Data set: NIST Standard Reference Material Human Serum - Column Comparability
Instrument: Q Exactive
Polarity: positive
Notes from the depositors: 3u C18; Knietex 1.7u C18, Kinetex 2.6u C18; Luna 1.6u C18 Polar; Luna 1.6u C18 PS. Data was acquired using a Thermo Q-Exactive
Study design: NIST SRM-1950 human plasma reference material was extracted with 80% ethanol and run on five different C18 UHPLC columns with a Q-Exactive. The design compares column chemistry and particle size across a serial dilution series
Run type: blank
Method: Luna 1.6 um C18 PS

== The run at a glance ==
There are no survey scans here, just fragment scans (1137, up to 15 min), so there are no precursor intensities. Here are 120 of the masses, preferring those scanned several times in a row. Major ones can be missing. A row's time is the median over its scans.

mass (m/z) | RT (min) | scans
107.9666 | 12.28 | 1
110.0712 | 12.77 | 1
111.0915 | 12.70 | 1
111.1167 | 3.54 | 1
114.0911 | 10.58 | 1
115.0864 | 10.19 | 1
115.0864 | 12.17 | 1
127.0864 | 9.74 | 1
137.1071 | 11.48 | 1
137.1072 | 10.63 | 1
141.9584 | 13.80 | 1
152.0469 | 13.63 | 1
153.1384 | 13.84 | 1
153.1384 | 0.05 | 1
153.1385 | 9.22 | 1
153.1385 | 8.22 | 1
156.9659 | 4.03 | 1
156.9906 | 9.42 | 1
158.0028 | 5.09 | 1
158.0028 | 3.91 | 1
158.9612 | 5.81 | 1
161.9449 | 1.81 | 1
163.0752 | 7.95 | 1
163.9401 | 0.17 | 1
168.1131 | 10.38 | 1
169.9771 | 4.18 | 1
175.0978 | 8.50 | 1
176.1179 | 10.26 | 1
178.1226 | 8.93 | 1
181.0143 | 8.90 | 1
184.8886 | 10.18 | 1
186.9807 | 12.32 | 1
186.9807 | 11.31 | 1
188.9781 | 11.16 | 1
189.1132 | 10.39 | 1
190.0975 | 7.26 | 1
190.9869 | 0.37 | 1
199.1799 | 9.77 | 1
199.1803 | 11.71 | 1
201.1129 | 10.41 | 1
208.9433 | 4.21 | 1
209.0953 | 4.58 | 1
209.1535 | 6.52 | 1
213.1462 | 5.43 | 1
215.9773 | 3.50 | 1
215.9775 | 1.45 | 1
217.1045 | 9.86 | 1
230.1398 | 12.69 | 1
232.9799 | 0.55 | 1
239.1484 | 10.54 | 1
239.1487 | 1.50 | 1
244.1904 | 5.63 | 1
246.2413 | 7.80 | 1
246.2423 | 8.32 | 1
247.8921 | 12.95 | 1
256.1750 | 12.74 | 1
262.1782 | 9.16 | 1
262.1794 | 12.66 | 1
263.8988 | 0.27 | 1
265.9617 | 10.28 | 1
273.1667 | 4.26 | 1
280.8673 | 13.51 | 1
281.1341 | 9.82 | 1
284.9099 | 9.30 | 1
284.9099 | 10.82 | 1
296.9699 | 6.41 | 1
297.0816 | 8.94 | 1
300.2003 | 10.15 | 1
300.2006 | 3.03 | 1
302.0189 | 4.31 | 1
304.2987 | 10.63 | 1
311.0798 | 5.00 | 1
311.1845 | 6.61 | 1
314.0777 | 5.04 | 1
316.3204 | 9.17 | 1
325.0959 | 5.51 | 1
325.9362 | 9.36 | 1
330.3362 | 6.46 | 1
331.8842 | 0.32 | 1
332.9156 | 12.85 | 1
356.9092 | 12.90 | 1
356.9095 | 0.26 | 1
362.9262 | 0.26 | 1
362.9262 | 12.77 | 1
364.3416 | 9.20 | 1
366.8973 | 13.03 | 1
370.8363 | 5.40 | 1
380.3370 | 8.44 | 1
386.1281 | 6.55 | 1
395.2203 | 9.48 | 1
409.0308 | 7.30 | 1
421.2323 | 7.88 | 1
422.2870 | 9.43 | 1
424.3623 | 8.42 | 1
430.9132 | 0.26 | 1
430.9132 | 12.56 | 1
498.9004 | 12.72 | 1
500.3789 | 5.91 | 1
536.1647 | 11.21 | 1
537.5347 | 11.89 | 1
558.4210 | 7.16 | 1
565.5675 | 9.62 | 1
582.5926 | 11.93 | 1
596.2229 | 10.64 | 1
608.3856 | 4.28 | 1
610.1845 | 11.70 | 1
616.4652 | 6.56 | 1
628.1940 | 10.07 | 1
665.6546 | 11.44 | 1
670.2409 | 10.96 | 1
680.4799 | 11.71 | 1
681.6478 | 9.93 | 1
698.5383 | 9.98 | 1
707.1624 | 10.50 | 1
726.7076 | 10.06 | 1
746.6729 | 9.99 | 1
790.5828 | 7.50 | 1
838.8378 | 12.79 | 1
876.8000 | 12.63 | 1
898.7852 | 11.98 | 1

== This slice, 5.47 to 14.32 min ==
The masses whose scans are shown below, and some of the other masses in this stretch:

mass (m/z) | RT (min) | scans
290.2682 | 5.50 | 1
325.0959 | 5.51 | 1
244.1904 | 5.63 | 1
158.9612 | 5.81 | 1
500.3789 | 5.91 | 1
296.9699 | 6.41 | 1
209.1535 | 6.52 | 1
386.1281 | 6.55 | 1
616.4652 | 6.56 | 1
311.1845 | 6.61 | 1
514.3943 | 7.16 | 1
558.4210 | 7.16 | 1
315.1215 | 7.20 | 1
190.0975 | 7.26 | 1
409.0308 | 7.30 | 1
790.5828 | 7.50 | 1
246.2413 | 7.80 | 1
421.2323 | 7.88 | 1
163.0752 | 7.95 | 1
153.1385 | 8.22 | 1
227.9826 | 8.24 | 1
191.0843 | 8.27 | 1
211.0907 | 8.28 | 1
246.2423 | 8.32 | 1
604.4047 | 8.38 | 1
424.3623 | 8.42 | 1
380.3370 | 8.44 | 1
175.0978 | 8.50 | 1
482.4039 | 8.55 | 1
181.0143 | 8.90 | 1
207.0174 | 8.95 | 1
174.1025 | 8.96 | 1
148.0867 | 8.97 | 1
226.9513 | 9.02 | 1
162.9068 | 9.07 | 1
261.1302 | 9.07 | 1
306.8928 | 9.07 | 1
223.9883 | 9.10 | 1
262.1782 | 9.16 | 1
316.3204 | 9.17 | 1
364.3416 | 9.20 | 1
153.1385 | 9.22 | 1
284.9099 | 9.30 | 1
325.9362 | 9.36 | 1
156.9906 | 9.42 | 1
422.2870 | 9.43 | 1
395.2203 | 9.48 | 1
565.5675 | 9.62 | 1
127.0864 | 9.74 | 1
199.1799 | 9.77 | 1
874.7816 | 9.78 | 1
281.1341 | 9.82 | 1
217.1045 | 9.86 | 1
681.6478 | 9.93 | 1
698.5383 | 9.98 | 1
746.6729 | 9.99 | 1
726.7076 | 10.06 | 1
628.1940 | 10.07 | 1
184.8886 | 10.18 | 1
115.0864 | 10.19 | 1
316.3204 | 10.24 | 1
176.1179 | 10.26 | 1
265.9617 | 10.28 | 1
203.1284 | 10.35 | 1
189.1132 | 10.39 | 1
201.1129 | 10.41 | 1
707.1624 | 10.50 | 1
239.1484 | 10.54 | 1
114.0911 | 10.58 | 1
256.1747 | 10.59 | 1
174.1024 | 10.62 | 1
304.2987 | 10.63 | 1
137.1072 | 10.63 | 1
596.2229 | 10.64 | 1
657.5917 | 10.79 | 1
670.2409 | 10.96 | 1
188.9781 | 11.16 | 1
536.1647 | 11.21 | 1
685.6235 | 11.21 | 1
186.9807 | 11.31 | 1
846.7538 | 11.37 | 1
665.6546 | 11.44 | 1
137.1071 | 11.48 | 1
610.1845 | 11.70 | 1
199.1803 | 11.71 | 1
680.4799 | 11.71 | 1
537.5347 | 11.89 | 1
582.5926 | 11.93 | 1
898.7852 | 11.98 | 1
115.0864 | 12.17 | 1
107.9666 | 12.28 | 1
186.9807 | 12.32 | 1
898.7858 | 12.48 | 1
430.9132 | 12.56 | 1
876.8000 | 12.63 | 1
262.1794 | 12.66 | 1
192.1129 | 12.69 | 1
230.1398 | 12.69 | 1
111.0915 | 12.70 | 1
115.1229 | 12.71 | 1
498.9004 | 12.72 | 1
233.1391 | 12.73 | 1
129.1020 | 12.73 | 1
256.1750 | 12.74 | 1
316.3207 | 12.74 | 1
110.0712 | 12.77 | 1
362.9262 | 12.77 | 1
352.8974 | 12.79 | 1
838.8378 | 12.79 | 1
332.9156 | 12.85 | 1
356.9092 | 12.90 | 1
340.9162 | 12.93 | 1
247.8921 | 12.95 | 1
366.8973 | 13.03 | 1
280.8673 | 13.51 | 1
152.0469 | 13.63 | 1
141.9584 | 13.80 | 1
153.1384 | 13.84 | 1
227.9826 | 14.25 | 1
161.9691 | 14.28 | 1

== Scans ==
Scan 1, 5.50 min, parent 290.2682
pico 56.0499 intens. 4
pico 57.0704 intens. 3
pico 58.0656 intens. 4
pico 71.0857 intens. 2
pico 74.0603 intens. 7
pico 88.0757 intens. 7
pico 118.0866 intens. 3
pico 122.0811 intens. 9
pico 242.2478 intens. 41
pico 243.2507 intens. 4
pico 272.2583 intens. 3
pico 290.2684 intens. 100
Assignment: Composition C16H36NO3+; not identified further. Estimated probability 0.99.
Peak formulas, by exact mass: 56.0499 = C3H6N+ | 57.0704 = C4H9+ | 58.0656 = C3H8N+ | 71.0857 = C5H11+ | 74.0603 = C3H8NO+ | 88.0757 = C4H10NO+ | 118.0866 = C5H12NO2+ | 122.0811 = C4H12NO3+ | 242.2478 = C15H32NO+ (CH4O2 lost) | 272.2583 = C16H34NO2+ (H2O lost) | 290.2684 = C16H36NO3+ (precursor)

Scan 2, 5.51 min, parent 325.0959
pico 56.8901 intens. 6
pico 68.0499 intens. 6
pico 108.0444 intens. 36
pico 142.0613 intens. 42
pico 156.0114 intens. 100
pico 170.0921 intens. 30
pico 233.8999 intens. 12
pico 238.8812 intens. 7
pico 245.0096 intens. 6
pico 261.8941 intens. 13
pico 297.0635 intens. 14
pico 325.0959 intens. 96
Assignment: Ion C13H17N4O4S+, likely [M+H]+ of C13H16N4O4S; structure open. Estimated probability 0.97. Class: Benzene and substituted derivatives.
Peak formulas, by exact mass: 68.0499 = C4H6N+ | 108.0444 = C6H6NO+ | 142.0613 = C5H8N3O2+ | 156.0114 = C6H6NO2S+ | 170.0921 = C7H12N3O2+ | 325.0959 = C13H17N4O4S+ (precursor)
Chance of each structure for C13H16N4O4S [M+H]+: CCOc1nc(NS(=O)(=O)c2ccc(N)cc2)cc(OC)n1 (in silico): 0.09 | CCOc1cc(NS(=O)(=O)c2ccc(N)cc2)nc(OC)n1 (in silico): 0.05 | CCOc1cc(OC)nc(NS(=O)(=O)c2ccc(N)cc2)n1 (in silico): 0.03 | not listed: 0.83

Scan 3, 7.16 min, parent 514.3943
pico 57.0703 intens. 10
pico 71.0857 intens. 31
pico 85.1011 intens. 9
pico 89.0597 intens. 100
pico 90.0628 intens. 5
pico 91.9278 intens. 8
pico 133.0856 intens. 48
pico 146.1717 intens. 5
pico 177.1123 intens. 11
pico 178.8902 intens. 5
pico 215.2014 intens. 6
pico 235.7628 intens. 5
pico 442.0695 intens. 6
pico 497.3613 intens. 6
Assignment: Ion C25H56NO9+, likely [M+NH4]+ of C25H52O9; structure open. Estimated probability 0.94. Class: Organooxygen compounds.
Peak formulas, by exact mass: 57.0703 = C4H9+ | 71.0857 = C5H11+ | 85.1011 = C6H13+ | 89.0597 = C4H9O2+ | 133.0856 = C6H13O3+ | 177.1123 = C8H17O4+ | 215.2014 = C13H27O2+
Chance of each structure for C25H52O9 [M+NH4]+: CCCCCCCCCOCCOCCOCCOCCOCCOCCOCCOCCO: 0.46 | CC(C)CCCCCCOCCOCCOCCOCCOCCOCCOCCOCCO (in silico): 0.03 | not listed: 0.51

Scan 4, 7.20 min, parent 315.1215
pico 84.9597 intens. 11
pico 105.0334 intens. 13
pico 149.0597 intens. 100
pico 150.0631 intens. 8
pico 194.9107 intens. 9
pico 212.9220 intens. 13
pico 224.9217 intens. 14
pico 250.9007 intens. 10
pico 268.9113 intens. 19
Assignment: [M+H]+ of C18H18O5: Diethylene glycol dibenzoate, O=C(OCCOCCOC(=O)c1ccccc1)c1ccccc1, or an isomer much like it. Estimated probability 0.92. Class: Benzene and substituted derivatives.
Peak formulas, by exact mass: 105.0334 = C7H5O+ | 149.0597 = C9H9O2+
Chance of each structure for C18H18O5 [M+H]+: Diethylene glycol dibenzoate, O=C(OCCOCCOC(=O)c1ccccc1)c1ccccc1: 0.43 | not listed: 0.57

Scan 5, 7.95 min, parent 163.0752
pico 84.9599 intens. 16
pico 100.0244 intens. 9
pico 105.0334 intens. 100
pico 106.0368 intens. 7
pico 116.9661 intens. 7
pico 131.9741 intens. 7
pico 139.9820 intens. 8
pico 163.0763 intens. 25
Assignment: Composition C10H11O2+; not identified further. Estimated probability 0.94.
Peak formulas, by exact mass: 105.0334 = C7H5O+ (C3H6O lost) | 163.0763 = C10H11O2+ (precursor)
Chance of each structure: 3-hydroxypropyl benzoate, O=C(OCCCO)c1ccccc1 as [M+H-H2O]+: 0.05 | Benzoylacetone, CC(=O)CC(=O)c1ccccc1 as [M+H]+: 0.05 | Allyl benzoate, C=CCOC(=O)c1ccccc1 as [M+H]+: 0.04 | not listed: 0.86

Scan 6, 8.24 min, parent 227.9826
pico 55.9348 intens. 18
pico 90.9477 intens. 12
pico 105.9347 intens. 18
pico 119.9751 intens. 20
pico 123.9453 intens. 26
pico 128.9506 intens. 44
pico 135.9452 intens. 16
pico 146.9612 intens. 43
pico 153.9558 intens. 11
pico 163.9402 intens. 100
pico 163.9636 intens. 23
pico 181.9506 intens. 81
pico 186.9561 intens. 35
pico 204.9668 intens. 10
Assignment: Likely inorganic or metal-containing ion. Estimated probability 0.80.

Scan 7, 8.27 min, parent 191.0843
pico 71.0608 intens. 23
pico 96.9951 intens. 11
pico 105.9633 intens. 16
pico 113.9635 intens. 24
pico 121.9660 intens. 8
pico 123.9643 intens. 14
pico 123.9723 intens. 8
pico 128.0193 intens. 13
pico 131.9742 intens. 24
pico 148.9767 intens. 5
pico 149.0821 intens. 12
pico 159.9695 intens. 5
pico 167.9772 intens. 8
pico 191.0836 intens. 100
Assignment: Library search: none. No formula scored well.

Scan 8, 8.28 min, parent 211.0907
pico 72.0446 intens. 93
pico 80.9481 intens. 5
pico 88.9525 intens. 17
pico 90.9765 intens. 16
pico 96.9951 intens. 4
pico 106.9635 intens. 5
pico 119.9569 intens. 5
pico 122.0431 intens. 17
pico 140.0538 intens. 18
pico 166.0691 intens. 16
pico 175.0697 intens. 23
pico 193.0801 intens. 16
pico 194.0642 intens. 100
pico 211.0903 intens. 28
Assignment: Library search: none. Ranked ion formulas (unconfirmed): C10H15N2OS+ 0.48. Mass differences fit NH3 to 194.0642, H2O to 193.0801, 2 H2O to 175.0697, CH3NO to 166.0691.

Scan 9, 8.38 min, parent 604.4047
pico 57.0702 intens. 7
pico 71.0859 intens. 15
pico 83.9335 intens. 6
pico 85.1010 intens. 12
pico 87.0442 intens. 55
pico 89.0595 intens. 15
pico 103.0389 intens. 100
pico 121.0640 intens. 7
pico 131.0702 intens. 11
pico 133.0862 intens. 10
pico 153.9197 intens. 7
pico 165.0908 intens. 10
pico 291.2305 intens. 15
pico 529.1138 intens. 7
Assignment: Ion C31H58NO10+, likely [M+NH4]+ of C31H54O10; structure open. Estimated probability 0.96. Class: Phenol ethers.
Peak formulas, by exact mass: 57.0702 = C4H9+ | 71.0859 = C5H11+ | 85.1010 = C6H13+ | 87.0442 = C4H7O2+ | 89.0595 = C4H9O2+ | 103.0389 = C4H7O3+ | 121.0640 = C8H9O+ | 131.0702 = C6H11O3+ | 133.0862 = C6H13O3+ | 165.0908 = C10H13O2+ | 291.2305 = C19H31O2+
Chance of each structure for C31H54O10 [M+NH4]+: CCCCCCCCCc1ccc(OCCOCCOCCOCCOCCOCCOCCOCC(=O)O)cc1: 0.50 | CCC(C)CCC(CC)c1ccc(OCCOCCOCCOCCOCCOCCOCCOCC(=O)O)cc1: 0.07 | not listed: 0.43

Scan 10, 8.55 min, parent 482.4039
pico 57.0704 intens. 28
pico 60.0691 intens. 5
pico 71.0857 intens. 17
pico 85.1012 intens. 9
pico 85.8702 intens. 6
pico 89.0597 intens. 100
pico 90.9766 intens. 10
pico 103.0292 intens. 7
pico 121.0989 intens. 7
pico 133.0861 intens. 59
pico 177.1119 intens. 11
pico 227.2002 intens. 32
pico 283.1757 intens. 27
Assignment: Ion C25H56NO7+, likely [M+NH4]+ of C25H52O7; structure open. Estimated probability 0.95. Class: Organooxygen compounds.
Peak formulas, by exact mass: 57.0704 = C4H9+ | 71.0857 = C5H11+ | 85.1012 = C6H13+ | 227.2002 = C14H27O2+ | 283.1757 = C12H27O7+

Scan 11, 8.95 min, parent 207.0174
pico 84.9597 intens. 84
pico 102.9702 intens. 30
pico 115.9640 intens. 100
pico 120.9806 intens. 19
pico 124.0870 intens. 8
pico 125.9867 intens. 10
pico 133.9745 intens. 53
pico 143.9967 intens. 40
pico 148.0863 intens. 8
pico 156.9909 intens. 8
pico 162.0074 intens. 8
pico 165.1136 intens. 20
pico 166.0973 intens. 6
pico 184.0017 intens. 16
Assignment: Likely inorganic or metal-containing ion. Estimated probability 0.80.

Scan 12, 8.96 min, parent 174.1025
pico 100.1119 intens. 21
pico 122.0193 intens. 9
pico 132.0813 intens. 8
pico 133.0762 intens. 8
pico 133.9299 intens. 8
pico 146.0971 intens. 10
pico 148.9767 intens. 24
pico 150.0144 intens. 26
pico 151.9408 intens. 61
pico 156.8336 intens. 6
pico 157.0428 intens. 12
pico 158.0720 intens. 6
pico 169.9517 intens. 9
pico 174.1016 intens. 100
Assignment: Ion formula probably C10H12N3+. This ion alone may not settle the call.

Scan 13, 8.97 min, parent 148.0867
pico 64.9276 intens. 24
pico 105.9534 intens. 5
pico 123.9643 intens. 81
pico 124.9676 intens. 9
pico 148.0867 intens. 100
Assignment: Ion formula probably C8H10N3+. A better scan would help confirm this. Some main peaks are unassigned, so the spectrum may be mixed.

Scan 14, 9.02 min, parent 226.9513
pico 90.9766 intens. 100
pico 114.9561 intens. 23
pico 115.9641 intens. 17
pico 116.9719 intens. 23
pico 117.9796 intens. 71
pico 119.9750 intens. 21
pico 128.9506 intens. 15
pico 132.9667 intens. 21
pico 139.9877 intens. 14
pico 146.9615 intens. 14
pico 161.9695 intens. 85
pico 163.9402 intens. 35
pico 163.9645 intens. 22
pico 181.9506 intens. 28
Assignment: Likely salt cluster ion. Estimated probability 0.80.

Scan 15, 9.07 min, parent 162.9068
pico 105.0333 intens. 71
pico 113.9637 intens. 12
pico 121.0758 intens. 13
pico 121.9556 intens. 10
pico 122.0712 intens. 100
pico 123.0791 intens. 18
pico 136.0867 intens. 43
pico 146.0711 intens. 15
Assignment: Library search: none. No formula scored well.

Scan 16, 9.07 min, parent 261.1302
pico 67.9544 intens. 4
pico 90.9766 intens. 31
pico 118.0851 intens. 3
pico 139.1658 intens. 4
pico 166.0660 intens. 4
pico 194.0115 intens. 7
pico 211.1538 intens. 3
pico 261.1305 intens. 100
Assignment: Composition C10H22NaO6+; not identified further. This ion alone may not settle the call.

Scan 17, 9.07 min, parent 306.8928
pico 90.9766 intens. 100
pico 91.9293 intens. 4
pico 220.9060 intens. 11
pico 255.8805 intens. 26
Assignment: Likely inorganic or metal-containing ion. Estimated probability 0.80.

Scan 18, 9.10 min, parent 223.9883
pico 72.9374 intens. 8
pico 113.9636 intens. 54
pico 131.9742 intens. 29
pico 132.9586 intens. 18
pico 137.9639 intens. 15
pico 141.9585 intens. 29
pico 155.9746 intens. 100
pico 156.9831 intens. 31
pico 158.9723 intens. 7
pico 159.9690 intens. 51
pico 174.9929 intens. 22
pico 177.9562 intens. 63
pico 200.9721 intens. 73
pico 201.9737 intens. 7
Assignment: Likely inorganic or metal-containing ion. Estimated probability 0.80.

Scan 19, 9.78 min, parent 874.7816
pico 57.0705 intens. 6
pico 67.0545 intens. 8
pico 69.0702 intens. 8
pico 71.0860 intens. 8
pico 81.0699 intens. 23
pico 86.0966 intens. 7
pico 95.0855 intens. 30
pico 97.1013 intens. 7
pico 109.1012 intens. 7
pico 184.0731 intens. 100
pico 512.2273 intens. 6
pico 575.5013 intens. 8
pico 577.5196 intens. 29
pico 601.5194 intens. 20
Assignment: [M+NH4]+ of TG 52:3, C55H100O6 (rule-based lipid annotation). Sum composition; the individual chains are not resolved.
Peak formulas, by exact mass: 57.0705 = C4H9+ | 67.0545 = C5H7+ | 69.0702 = C5H9+ | 71.0860 = C5H11+ | 81.0699 = C6H9+ | 95.0855 = C7H11+ | 97.1013 = C7H13+ | 109.1012 = C8H13+ | 575.5013 = C37H67O4+ | 577.5196 = C37H69O4+ | 601.5194 = C39H69O4+

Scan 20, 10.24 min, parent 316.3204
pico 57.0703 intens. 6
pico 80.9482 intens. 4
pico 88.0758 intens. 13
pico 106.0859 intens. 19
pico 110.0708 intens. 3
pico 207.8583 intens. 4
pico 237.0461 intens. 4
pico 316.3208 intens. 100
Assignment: Composition C19H42NO2+; not identified further. Estimated probability 0.99.
Peak formulas, by exact mass: 57.0703 = C4H9+ | 316.3208 = C19H42NO2+ (precursor)

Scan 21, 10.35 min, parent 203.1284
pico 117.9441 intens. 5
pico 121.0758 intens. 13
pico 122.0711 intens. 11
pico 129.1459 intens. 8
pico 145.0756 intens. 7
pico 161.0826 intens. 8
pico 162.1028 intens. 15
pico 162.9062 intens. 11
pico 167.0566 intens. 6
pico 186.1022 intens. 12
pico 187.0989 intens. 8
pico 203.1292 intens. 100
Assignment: Composition C11H15N4+; not identified further. Estimated probability 1.00.
Peak formulas, by exact mass: 121.0758 = C7H9N2+ (C4H6N2 lost) | 122.0711 = C6H8N3+ (C5H7N lost) | 145.0756 = C9H9N2+ (C2H6N2 lost) | 161.0826 = C8H9N4+ (C3H6 lost) | 162.1028 = C9H12N3+ (C2H3N lost) | 186.1022 = C11H12N3+ (NH3 lost) | 203.1292 = C11H15N4+ (precursor)

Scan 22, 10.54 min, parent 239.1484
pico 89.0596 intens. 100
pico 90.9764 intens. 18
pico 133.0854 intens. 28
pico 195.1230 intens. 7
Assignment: [M+H]+ of C10H22O6, probably pentaethylene glycol, OCCOCCOCCOCCOCCO. Estimated probability 0.79. Class: Organooxygen compounds.
Peak formulas, by exact mass: 89.0596 = C4H9O2+ (piece *CCOCCO) | 133.0854 = C6H13O3+ (piece *CCOCCOCCO) | 195.1230 = C8H19O5+ (C2H4O lost)
Chance of each structure for C10H22O6 [M+H]+: pentaethylene glycol, OCCOCCOCCOCCOCCO: 0.79 | not listed: 0.21

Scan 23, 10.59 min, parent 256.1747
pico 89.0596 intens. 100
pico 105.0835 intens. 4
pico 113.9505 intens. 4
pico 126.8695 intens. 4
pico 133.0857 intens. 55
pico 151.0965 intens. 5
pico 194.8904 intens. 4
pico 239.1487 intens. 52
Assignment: Elutes with scan 22, and together they fit one molecule, C10H22O6, as [M+H]+ there and [M+NH4]+ here. [M+NH4]+ of C10H22O6; probably pentaethylene glycol, OCCOCCOCCOCCOCCO or a near isomer. Estimated probability 0.74. Class: Organooxygen compounds.
Peak formulas, by exact mass: 89.0596 = C4H9O2+ | 133.0857 = C6H13O3+ | 151.0965 = C6H15O4+ | 239.1487 = C10H23O6+ (NH3 lost)
Chance of each structure for C10H22O6 [M+NH4]+: pentaethylene glycol, OCCOCCOCCOCCOCCO: 0.45 | not listed: 0.55

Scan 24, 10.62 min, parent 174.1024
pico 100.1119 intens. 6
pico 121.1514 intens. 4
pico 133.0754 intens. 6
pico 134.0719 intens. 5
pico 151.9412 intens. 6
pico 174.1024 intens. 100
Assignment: Composition C10H12N3+; not identified further. A better scan would help confirm this.

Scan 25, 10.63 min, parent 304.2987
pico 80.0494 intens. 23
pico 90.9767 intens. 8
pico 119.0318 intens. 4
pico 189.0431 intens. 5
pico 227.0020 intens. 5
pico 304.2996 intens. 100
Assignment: Ion formula probably C21H38N+. Estimated probability 0.89. Class: Pyridines and derivatives.
Peak formulas, by exact mass: 80.0494 = C5H6N+ | 304.2996 = C21H38N+ (precursor)

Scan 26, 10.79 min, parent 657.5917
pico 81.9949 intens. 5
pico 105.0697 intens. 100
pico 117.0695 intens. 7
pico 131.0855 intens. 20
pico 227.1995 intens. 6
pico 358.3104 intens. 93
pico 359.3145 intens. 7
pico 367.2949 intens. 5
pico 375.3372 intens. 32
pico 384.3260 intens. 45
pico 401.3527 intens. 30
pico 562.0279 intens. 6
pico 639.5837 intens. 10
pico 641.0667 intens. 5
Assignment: Ion formula probably C42H77N2O3+. Estimated probability 0.65.
Peak formulas, by exact mass: 105.0697 = C8H9+ | 117.0695 = C9H9+ | 131.0855 = C10H11+ | 227.1995 = C14H27O2+ | 358.3104 = C24H40NO+ | 367.2949 = C21H39N2O3+ | 375.3372 = C24H43N2O+ | 384.3260 = C26H42NO+ | 401.3527 = C26H45N2O+ | 639.5837 = C42H75N2O2+ (H2O lost)

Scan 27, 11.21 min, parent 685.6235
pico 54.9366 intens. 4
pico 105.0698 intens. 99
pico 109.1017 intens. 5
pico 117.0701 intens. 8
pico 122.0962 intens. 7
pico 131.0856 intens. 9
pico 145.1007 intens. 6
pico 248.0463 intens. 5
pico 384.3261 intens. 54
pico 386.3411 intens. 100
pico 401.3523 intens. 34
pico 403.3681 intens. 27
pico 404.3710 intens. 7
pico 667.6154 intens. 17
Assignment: Ion C44H81N2O3+, likely [M+H]+ of C44H80N2O3; structure open. Estimated probability 0.83.
Peak formulas, by exact mass: 105.0698 = C8H9+ | 109.1017 = C8H13+ | 117.0701 = C9H9+ | 122.0962 = C8H12N+ | 131.0856 = C10H11+ | 145.1007 = C11H13+ | 384.3261 = C26H42NO+ | 386.3411 = C26H44NO+ | 401.3523 = C26H45N2O+ | 403.3681 = C26H47N2O+ | 667.6154 = C44H79N2O2+ (H2O lost)

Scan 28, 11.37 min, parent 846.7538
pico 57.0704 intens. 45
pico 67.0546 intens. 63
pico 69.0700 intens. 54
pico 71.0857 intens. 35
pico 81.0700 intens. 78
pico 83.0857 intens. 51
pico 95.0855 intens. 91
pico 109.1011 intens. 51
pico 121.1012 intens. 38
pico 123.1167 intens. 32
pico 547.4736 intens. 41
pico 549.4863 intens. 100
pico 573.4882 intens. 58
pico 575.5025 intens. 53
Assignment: triacylglycerol; TG 50:3; C53H96O6; [M+NH4]+. Only the total of carbons and double bonds is known.
Peak formulas, by exact mass: 57.0704 = C4H9+ | 67.0546 = C5H7+ | 69.0700 = C5H9+ | 71.0857 = C5H11+ | 81.0700 = C6H9+ | 83.0857 = C6H11+ | 95.0855 = C7H11+ | 109.1011 = C8H13+ | 121.1012 = C9H13+ | 123.1167 = C9H15+ | 547.4736 = C35H63O4+ | 549.4863 = C35H65O4+ | 573.4882 = C37H65O4+ | 575.5025 = C37H67O4+

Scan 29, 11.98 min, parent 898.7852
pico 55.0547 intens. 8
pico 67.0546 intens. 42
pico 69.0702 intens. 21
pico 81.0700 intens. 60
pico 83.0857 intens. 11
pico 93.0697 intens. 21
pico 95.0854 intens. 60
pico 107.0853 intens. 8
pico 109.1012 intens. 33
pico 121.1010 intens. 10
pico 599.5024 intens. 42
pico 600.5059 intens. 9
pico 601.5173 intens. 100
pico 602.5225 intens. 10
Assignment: triacylglycerol; TG 54:5; C57H100O6; [M+NH4]+. Only the total of carbons and double bonds is known.
Peak formulas, by exact mass: 55.0547 = C4H7+ | 67.0546 = C5H7+ | 69.0702 = C5H9+ | 81.0700 = C6H9+ | 83.0857 = C6H11+ | 93.0697 = C7H9+ | 95.0854 = C7H11+ | 107.0853 = C8H11+ | 109.1012 = C8H13+ | 121.1010 = C9H13+ | 599.5024 = C39H67O4+ | 601.5173 = C39H69O4+

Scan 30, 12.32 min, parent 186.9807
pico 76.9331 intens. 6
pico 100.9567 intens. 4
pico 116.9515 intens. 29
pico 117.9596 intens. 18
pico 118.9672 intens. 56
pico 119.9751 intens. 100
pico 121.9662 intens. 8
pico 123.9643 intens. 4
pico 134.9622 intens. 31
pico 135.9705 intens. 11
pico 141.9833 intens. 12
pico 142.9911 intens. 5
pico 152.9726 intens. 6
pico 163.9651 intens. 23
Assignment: Likely inorganic or metal-containing ion. Estimated probability 0.80.

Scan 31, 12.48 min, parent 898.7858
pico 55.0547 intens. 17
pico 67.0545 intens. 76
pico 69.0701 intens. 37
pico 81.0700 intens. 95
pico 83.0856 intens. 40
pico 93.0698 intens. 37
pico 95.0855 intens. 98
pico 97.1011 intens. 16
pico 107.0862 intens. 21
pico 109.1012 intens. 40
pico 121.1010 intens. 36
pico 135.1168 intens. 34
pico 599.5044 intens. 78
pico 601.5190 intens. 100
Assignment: [M+NH4]+ of TG 54:5, C57H100O6 (rule-based lipid annotation). Only the total of carbons and double bonds is known.
Peak formulas, by exact mass: 55.0547 = C4H7+ | 67.0545 = C5H7+ | 69.0701 = C5H9+ | 81.0700 = C6H9+ | 83.0856 = C6H11+ | 93.0698 = C7H9+ | 95.0855 = C7H11+ | 97.1011 = C7H13+ | 107.0862 = C8H11+ | 109.1012 = C8H13+ | 121.1010 = C9H13+ | 135.1168 = C10H15+ | 599.5044 = C39H67O4+ | 601.5190 = C39H69O4+

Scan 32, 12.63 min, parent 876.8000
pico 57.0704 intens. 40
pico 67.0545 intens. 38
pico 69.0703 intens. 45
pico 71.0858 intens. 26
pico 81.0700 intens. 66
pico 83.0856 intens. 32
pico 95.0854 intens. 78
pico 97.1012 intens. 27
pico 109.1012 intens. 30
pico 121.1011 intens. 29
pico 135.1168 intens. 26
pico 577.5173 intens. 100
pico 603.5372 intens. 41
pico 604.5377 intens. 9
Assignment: triacylglycerol; TG 52:2; C55H102O6; [M+NH4]+. Only the total of carbons and double bonds is known.
Peak formulas, by exact mass: 57.0704 = C4H9+ | 67.0545 = C5H7+ | 69.0703 = C5H9+ | 71.0858 = C5H11+ | 81.0700 = C6H9+ | 83.0856 = C6H11+ | 95.0854 = C7H11+ | 97.1012 = C7H13+ | 109.1012 = C8H13+ | 121.1011 = C9H13+ | 135.1168 = C10H15+ | 577.5173 = C37H69O4+ | 603.5372 = C39H71O4+

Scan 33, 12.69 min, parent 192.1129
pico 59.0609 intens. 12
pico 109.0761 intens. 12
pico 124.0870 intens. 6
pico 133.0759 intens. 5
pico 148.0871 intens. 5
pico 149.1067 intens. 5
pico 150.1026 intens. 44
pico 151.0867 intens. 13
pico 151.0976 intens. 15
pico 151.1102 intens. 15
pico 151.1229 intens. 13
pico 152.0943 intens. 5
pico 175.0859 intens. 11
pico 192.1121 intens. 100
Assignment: Composition C10H14N3O+; not identified further. Estimated probability 0.98.
Peak formulas, by exact mass: 59.0609 = C2H7N2+ | 109.0761 = C6H9N2+ (C4H5NO lost) | 124.0870 = C6H10N3+ (C4H4O lost) | 133.0759 = C8H9N2+ (C2H5NO lost) | 148.0871 = C8H10N3+ (C2H4O lost) | 149.1067 = C9H13N2+ (HNCO lost) | 150.1026 = C8H12N3+ (C2H2O lost) | 151.0867 = C8H11N2O+ (C2H3N lost) | 151.1102 = C8H13N3+• | 152.0943 = C8H12N2O+• | 175.0859 = C10H11N2O+ (NH3 lost) | 192.1121 = C10H14N3O+ (precursor)

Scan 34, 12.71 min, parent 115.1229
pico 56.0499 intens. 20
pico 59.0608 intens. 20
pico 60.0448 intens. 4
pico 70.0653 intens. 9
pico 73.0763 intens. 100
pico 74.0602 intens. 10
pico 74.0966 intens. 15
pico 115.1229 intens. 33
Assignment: Ion C6H15N2+, likely [M+H]+ of C6H14N2; structure open. Estimated probability 0.94. Class: Organonitrogen compounds.
Peak formulas, by exact mass: 56.0499 = C3H6N+ (C3H9N lost) | 59.0608 = C2H7N2+ (C4H8 lost) | 70.0653 = C4H8N+ (C2H7N lost) | 73.0763 = C3H9N2+ (C3H6 lost) | 74.0966 = C4H12N+ (C2H3N lost) | 115.1229 = C6H15N2+ (precursor)
Chance of each structure for C6H14N2 [M+H]+: dipropyldiazene, CCCN=NCCC: 0.06 | di(propan-2-yl)diazene, CC(C)N=NC(C)C: 0.04 | 1,2-Cyclohexanediamine, NC1CCCCC1N: 0.03 | not listed: 0.87

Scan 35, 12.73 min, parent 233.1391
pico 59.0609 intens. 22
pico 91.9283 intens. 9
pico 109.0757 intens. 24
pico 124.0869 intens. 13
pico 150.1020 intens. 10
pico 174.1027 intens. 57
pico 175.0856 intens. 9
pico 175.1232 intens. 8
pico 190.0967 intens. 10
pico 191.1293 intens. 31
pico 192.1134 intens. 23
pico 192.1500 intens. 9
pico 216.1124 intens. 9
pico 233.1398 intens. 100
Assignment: Ion formula probably C12H17N4O+. Estimated probability 0.80.
Peak formulas, by exact mass: 59.0609 = C2H7N2+ | 109.0757 = C6H9N2+ | 124.0869 = C6H10N3+ | 150.1020 = C8H12N3+ (C4H5NO lost) | 174.1027 = C10H12N3+ (C2H5NO lost) | 175.0856 = C10H11N2O+ (C2H6N2 lost) | 175.1232 = C11H15N2+ (CH2N2O lost) | 190.0967 = C10H12N3O+ (C2H5N lost) | 191.1293 = C10H15N4+ (C2H2O lost) | 192.1134 = C10H14N3O+ (C2H3N lost) | 216.1124 = C12H14N3O+ (NH3 lost) | 233.1398 = C12H17N4O+ (precursor)

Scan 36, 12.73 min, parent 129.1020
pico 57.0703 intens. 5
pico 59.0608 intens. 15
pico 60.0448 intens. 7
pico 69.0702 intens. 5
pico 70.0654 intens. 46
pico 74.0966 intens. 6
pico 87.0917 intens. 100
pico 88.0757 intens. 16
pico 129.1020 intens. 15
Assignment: Ion C6H13N2O+, likely [M+H]+ of C6H12N2O; structure open. Estimated probability 0.97.
Peak formulas, by exact mass: 57.0703 = C4H9+ (C2H4N2O lost) | 59.0608 = C2H7N2+ (C4H6O lost) | 60.0448 = C2H6NO+ (C4H7N lost) | 69.0702 = C5H9+ (CH4N2O lost) | 70.0654 = C4H8N+ (C2H5NO lost) | 74.0966 = C4H12N+ (C2HNO lost) | 87.0917 = C4H11N2+ (C2H2O lost) | 88.0757 = C4H10NO+ (C2H3N lost) | 129.1020 = C6H13N2O+ (precursor)
Chance of each structure for C6H12N2O [M+H]+: N-butanimidoylacetamide, CCCC(=N)NC(C)=O: 0.11 | CCN=C(C)NC(C)=O (in silico): 0.03 | not listed: 0.86

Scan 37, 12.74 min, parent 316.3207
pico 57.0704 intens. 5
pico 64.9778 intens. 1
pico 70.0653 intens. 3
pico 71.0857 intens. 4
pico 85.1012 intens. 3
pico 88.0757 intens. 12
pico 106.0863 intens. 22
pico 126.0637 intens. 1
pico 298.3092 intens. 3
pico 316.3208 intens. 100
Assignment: Composition C19H42NO2+; not identified further. Estimated probability 1.00.
Peak formulas, by exact mass: 57.0704 = C4H9+ | 71.0857 = C5H11+ | 85.1012 = C6H13+ | 298.3092 = C19H40NO+ (H2O lost) | 316.3208 = C19H42NO2+ (precursor)

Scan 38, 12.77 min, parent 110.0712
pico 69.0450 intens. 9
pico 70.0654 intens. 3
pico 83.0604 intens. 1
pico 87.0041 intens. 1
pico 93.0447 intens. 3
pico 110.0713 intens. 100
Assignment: Composition C5H8N3+; not identified further. Estimated probability 1.00.
Peak formulas, by exact mass: 69.0450 = C3H5N2+ (C2H3N lost) | 70.0654 = C4H8N+ (CN2 lost) | 83.0604 = C4H7N2+ (HCN lost) | 93.0447 = C5H5N2+ (NH3 lost) | 110.0713 = C5H8N3+ (precursor)

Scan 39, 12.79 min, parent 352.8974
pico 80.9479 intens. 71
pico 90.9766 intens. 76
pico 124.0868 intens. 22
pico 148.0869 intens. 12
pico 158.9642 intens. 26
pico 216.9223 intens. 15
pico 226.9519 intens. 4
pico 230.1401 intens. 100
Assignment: Likely inorganic or metal-containing ion. A better scan would help confirm this. Estimated probability 0.78.

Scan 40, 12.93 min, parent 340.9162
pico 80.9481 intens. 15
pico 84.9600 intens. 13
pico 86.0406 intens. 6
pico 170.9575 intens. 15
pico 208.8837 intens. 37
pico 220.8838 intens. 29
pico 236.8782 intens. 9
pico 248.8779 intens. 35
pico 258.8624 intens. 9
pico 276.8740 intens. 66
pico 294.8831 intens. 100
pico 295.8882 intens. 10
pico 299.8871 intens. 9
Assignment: Likely inorganic or metal-containing ion. Estimated probability 0.80.

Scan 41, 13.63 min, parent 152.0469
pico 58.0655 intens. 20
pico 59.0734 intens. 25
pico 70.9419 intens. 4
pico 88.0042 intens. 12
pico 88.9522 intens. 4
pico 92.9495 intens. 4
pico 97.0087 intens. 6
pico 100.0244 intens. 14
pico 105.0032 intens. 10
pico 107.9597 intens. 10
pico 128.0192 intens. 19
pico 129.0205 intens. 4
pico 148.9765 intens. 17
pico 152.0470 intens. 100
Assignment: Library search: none. No formula scored well.

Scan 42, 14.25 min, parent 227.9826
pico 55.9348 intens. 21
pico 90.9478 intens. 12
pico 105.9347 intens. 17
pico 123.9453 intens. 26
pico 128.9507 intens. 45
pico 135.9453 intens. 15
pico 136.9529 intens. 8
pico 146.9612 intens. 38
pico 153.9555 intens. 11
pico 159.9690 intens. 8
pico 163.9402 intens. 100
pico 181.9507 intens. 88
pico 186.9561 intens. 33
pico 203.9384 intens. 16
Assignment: Likely inorganic or metal-containing ion. Estimated probability 0.80.

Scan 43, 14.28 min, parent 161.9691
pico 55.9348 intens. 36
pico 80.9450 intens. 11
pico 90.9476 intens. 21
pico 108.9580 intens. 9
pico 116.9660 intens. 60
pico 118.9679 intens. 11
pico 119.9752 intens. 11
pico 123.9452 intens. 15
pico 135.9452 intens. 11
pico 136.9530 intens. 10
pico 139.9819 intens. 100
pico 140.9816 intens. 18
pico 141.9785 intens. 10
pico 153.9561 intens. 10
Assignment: Likely inorganic or metal-containing ion. Estimated probability 0.80.

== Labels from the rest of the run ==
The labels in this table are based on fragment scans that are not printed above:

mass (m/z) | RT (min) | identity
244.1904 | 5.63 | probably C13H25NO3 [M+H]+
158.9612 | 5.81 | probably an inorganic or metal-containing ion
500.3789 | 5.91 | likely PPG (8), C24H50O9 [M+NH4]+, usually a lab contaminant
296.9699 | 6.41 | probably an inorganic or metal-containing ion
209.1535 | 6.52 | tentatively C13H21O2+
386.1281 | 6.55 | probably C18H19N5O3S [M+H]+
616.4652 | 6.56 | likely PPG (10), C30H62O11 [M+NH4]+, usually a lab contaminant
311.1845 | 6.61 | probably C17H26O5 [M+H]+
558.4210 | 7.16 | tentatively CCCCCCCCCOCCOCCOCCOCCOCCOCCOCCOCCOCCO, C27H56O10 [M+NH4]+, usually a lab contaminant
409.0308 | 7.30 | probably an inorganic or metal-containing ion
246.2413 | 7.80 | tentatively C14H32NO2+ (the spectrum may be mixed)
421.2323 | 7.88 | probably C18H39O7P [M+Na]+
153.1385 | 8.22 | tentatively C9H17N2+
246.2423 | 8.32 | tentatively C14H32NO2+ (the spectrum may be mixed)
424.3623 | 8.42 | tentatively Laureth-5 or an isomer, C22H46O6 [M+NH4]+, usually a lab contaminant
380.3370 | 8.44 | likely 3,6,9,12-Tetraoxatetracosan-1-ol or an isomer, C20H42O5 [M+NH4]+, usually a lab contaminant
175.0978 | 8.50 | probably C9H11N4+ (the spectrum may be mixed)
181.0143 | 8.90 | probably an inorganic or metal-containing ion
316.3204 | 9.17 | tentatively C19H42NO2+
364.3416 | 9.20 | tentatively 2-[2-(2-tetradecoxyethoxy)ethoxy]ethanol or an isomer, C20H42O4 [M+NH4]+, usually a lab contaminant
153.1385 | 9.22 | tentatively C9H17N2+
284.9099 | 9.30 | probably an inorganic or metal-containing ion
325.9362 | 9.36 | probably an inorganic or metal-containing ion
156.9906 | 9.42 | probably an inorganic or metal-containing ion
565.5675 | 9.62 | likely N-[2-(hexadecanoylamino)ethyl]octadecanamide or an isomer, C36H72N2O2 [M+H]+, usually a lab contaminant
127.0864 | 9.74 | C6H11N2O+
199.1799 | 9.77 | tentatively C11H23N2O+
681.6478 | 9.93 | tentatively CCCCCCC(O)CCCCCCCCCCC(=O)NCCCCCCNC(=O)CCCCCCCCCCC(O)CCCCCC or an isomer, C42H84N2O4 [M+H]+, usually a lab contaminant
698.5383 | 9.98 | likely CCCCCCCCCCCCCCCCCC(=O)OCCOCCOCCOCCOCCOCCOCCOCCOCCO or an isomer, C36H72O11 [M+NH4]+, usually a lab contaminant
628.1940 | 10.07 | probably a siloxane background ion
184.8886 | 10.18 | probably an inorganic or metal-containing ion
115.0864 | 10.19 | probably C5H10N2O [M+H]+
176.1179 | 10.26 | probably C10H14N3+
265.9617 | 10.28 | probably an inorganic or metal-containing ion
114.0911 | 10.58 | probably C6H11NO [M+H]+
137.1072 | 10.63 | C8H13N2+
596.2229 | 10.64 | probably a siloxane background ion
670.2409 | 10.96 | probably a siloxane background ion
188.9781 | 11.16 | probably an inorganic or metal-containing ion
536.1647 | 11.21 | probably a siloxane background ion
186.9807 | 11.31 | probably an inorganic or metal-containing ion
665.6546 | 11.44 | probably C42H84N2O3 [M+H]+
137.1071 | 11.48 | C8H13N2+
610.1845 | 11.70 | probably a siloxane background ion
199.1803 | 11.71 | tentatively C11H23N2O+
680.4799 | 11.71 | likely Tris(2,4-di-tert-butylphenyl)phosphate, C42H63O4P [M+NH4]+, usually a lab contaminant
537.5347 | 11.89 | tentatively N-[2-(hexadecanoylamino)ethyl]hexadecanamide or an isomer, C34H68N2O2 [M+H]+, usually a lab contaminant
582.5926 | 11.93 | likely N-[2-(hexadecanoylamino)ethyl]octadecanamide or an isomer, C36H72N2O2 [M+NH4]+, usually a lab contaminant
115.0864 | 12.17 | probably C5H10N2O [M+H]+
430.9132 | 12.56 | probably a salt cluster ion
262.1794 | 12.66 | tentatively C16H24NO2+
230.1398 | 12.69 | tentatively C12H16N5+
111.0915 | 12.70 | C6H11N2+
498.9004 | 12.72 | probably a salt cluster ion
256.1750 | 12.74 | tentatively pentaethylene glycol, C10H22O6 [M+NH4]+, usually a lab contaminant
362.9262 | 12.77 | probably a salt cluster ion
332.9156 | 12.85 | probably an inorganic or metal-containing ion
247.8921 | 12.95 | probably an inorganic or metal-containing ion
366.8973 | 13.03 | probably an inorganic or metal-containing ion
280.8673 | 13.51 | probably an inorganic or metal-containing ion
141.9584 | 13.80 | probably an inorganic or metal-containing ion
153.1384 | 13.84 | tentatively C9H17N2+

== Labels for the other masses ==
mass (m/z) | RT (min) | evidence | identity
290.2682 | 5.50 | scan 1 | C16H36NO3+
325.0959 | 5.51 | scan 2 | probably C13H16N4O4S [M+H]+
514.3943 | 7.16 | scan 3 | probably C25H52O9 [M+NH4]+
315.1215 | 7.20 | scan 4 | Diethylene glycol dibenzoate or an isomer, C18H18O5 [M+H]+, usually a lab contaminant
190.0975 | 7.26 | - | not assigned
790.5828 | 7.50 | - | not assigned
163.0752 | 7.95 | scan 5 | C10H11O2+
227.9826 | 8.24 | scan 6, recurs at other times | probably an inorganic or metal-containing ion (perhaps background, or a peak's tail)
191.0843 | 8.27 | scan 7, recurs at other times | not assigned (perhaps background, or a peak's tail)
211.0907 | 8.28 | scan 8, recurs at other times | not assigned (perhaps background, or a peak's tail)
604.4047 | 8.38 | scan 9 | probably C31H54O10 [M+NH4]+
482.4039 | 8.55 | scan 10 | probably C25H52O7 [M+NH4]+
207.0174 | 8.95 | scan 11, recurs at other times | probably an inorganic or metal-containing ion (perhaps background, or a peak's tail)
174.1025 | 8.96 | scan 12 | tentatively C10H12N3+
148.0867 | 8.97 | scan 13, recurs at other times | tentatively C8H10N3+ (the spectrum may be mixed) (perhaps background, or a peak's tail)
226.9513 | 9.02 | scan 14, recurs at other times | probably a salt cluster ion (perhaps background, or a peak's tail)
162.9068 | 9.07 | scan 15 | not assigned
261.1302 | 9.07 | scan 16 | probably C10H22NaO6+
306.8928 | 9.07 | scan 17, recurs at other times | probably an inorganic or metal-containing ion (perhaps background, or a peak's tail)
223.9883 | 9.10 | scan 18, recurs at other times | probably an inorganic or metal-containing ion (perhaps background, or a peak's tail)
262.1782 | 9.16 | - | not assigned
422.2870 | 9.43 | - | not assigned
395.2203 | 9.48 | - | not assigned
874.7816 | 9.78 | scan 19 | TG 52:3, C55H100O6 [M+NH4]+
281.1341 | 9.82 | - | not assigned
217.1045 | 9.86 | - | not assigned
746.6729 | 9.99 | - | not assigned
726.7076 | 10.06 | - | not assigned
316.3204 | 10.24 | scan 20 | C19H42NO2+
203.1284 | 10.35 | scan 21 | C11H15N4+
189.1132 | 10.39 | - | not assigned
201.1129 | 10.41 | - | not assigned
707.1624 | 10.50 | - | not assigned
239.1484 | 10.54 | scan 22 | likely pentaethylene glycol, C10H22O6 [M+H]+, usually a lab contaminant
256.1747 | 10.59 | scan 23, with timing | probably [M+NH4]+ of the molecule that gives 239.1484 (likely pentaethylene glycol), usually a lab contaminant
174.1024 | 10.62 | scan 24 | probably C10H12N3+
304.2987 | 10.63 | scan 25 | tentatively C21H38N+
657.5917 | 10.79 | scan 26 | tentatively C42H77N2O3+
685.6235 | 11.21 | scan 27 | probably C44H80N2O3 [M+H]+
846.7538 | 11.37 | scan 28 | TG 50:3, C53H96O6 [M+NH4]+
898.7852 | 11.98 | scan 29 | TG 54:5, C57H100O6 [M+NH4]+
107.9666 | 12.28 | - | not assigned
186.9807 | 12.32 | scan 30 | probably an inorganic or metal-containing ion
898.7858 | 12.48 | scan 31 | TG 54:5, C57H100O6 [M+NH4]+
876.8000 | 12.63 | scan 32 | TG 52:2, C55H102O6 [M+NH4]+
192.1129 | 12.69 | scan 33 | C10H14N3O+
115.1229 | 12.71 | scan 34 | probably C6H14N2 [M+H]+
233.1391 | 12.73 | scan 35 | tentatively C12H17N4O+
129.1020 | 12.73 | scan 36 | probably C6H12N2O [M+H]+
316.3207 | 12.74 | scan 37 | C19H42NO2+
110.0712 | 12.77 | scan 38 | C5H8N3+
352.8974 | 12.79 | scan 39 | probably an inorganic or metal-containing ion
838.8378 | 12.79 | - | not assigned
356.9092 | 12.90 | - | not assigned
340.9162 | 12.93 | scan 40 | probably an inorganic or metal-containing ion
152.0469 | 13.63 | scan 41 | not assigned
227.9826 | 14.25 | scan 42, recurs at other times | probably an inorganic or metal-containing ion (perhaps background, or a peak's tail)
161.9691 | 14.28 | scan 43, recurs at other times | probably an inorganic or metal-containing ion (perhaps background, or a peak's tail)

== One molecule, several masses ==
- At 10.54 min, 2 masses probably come from one molecule, likely pentaethylene glycol (C10H22O6), usually a lab contaminant: 239.1484 [M+H]+ and 256.1747 [M+NH4]+.